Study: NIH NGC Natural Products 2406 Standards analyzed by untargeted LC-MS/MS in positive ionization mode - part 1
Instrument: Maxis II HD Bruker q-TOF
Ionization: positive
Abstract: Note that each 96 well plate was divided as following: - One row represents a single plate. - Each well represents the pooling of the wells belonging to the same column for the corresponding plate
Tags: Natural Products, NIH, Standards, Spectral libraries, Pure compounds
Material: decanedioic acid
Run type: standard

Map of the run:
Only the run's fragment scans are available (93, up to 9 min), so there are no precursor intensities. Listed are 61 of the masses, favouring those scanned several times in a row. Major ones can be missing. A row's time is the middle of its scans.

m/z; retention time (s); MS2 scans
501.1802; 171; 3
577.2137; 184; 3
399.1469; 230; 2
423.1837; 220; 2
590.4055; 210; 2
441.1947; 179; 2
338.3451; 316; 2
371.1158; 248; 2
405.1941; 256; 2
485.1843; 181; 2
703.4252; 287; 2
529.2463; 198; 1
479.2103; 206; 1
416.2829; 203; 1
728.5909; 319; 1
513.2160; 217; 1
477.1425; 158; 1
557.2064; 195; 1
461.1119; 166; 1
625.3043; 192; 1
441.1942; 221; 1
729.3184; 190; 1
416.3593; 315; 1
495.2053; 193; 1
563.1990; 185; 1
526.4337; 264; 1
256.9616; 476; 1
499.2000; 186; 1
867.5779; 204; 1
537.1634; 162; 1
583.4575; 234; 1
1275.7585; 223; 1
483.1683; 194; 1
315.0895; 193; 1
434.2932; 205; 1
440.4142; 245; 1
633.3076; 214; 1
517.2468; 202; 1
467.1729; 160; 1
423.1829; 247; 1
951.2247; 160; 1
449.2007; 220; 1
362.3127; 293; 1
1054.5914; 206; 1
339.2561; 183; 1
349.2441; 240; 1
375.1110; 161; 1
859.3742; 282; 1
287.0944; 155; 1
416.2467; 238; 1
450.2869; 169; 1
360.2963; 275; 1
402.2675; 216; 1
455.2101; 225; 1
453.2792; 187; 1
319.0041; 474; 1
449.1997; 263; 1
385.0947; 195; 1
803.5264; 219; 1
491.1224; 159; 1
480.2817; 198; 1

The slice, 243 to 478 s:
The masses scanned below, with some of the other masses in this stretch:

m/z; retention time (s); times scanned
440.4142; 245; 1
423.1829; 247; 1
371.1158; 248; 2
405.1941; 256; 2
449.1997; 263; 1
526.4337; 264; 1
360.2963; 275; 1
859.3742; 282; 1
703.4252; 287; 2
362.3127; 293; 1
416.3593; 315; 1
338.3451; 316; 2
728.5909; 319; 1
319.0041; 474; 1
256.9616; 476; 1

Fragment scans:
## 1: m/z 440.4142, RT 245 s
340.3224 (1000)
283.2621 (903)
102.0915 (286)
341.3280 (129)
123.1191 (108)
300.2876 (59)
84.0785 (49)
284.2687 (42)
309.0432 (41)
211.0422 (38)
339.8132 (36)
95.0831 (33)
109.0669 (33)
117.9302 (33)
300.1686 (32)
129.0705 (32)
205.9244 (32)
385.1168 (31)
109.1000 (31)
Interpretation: Likely formula C27H53NO3 ([M+H]+, ion C27H54NO3+). (p = 0.94).
Possible structures for C27H53NO3 [M+H]+ (probability): CCCCCCCCCCCCCCCC(=O)OCCN1C(C)(C)CC(O)CC1(C)C (in silico): 21% | not listed: 79%

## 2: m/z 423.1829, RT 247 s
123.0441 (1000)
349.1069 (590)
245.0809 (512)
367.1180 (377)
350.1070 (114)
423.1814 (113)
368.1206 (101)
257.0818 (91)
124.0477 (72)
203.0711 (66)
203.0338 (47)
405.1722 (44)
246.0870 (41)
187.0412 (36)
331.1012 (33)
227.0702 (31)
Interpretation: Neutral losses: C4H8 to 367.1180. Ion formula probably C25H27O6+. (p = 0.57).
Possible structures for C25H26O6 [M+H]+ (probability): CC(C)=CCc1c2c(c(O)c3c1OCC(c1ccc(O)cc1O)C3=O)C=CC(C)(C)O2: 14% | not listed: 86%

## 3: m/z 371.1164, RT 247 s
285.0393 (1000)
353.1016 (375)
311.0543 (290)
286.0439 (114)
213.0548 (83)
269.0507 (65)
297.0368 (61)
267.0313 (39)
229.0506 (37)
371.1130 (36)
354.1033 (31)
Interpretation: Likely formula C20H18O7 ([M+H]+, ion C20H19O7+). (p = 0.96). Likely class: Anthracenes.
Possible structures for C20H18O7 [M+H]+ (probability): Norsolorinic acid, CCCCCC(=O)c1c(O)cc2c(c1O)C(=O)c1c(O)cc(O)cc1C2=O: 39% | 5'-epi-averufanin, CC1CCCC(c2c(O)cc3c(c2O)C(=O)c2c(O)cc(O)cc2C3=O)O1: 37% | CC(O)CCC1COc2cc3c(c(O)c21)C(=O)c1c(O)cc(O)cc1C3=O: 4% | not listed: 20%

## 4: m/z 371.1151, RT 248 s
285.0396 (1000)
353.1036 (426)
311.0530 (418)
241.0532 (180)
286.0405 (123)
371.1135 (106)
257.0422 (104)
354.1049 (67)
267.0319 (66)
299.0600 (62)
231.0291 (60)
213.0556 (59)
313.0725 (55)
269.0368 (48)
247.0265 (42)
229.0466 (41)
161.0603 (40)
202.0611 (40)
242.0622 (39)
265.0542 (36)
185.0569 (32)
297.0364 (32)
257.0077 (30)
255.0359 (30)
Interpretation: Likely formula C20H18O7 ([M+H]+, ion C20H19O7+). (p = 0.95). Likely class: Anthracenes.
Possible structures for C20H18O7 [M+H]+ (probability): Norsolorinic acid, CCCCCC(=O)c1c(O)cc2c(c1O)C(=O)c1c(O)cc(O)cc1C2=O: 39% | 5'-epi-averufanin, CC1CCCC(c2c(O)cc3c(c2O)C(=O)c2c(O)cc(O)cc2C3=O)O1: 37% | CC(O)CCC1COc2cc3c(c(O)c21)C(=O)c1c(O)cc(O)cc1C3=O: 4% | not listed: 20%

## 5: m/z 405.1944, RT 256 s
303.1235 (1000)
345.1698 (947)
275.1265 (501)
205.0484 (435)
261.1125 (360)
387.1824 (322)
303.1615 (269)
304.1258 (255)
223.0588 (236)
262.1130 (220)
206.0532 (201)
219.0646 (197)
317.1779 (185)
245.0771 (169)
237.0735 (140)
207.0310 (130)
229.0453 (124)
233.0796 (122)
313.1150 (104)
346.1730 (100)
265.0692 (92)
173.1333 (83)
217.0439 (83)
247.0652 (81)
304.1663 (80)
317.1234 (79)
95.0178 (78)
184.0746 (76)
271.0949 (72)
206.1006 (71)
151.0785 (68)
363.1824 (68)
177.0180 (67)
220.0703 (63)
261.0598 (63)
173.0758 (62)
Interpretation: Likely formula C22H28O7 ([M+H]+, ion C22H29O7+). (p = 0.97) Likely class: Benzopyrans.

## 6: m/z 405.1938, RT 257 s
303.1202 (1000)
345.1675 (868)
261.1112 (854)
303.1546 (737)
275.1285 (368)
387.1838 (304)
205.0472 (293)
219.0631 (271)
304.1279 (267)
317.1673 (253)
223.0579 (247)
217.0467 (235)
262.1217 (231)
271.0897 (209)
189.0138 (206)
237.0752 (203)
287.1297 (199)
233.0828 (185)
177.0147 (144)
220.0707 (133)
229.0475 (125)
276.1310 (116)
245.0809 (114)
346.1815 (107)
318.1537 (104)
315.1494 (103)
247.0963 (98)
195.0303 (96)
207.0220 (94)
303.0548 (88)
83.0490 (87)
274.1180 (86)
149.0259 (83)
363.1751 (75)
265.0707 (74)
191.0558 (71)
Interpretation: Likely formula C22H28O7 ([M+H]+, ion C22H29O7+). (p = 0.97) Likely class: Benzopyrans.

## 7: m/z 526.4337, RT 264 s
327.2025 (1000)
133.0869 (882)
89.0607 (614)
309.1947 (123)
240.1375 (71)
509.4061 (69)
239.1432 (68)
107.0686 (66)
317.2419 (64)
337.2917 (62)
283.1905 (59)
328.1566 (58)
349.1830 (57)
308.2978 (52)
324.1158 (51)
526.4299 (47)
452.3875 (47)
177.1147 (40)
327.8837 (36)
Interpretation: Likely formula C27H56O8 ([M+NH4]+, ion C27H60NO8+). (p = 0.87) Likely class: Organooxygen compounds.

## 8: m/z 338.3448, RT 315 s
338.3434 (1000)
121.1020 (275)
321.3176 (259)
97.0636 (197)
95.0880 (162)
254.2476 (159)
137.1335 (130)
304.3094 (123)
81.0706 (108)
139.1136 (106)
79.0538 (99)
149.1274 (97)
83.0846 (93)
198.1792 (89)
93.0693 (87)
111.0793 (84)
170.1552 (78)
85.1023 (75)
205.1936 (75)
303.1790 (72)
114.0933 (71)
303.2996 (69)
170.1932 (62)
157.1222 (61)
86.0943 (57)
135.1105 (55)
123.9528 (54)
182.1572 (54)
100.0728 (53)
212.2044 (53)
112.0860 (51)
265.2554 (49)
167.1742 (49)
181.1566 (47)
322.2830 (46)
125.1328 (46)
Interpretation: Neutral losses: NH3 to 321.3176. Tentatively the lipid FA 22:1 amide (C22H43NO, [M+H]+). (p = 0.60)

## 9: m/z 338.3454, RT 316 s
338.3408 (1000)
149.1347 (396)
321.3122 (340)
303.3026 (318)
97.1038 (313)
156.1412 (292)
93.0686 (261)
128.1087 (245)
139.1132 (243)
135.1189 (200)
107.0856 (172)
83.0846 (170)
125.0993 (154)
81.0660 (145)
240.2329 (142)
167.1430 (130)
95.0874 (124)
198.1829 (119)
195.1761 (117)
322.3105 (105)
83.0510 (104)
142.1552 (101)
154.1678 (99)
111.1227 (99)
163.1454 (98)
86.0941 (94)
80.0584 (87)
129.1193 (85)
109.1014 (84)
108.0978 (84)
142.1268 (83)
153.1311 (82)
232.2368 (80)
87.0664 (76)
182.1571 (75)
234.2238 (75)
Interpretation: Ion formula probably C22H44NO+. A better scan would help confirm this.

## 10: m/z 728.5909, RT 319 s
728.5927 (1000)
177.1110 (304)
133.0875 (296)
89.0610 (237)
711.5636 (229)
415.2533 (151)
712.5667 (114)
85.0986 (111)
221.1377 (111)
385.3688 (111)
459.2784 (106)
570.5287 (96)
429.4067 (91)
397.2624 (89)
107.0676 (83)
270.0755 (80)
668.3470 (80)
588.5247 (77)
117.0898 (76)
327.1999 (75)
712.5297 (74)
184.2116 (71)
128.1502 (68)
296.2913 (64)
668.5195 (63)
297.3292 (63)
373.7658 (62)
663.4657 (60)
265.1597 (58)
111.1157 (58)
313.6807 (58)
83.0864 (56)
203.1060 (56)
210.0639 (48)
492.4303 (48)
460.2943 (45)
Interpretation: Neutral losses: NH3 to 711.5636. Ion formula probably C38H82NO11+. (p = 0.75)

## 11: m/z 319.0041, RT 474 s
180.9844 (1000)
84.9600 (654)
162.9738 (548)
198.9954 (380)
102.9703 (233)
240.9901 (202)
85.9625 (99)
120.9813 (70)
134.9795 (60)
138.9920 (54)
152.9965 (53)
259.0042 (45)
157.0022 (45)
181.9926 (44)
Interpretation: Reads as inorganic or metal-containing ion. (p = 0.80)

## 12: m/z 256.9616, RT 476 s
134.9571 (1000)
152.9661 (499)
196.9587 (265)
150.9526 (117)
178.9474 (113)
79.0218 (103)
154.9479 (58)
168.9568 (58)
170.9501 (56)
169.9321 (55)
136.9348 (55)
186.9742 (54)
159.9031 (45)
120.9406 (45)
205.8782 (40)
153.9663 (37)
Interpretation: Reads as inorganic or metal-containing ion. (p = 0.80)

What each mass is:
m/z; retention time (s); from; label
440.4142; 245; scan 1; probably C27H53NO3 [M+H]+
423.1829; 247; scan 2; tentatively C25H27O6+
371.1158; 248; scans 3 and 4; probably C20H18O7 [M+H]+
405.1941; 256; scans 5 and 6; probably C22H28O7 [M+H]+
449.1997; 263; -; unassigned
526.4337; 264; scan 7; probably C27H56O8 [M+NH4]+
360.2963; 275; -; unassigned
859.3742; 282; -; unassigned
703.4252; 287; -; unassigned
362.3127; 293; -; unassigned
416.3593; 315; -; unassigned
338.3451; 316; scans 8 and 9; tentatively FA 22:1 amide, C22H43NO [M+H]+, usually a lab contaminant
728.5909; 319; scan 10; tentatively C38H82NO11+
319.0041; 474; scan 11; probably an inorganic or metal-containing ion
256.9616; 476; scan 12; probably an inorganic or metal-containing ion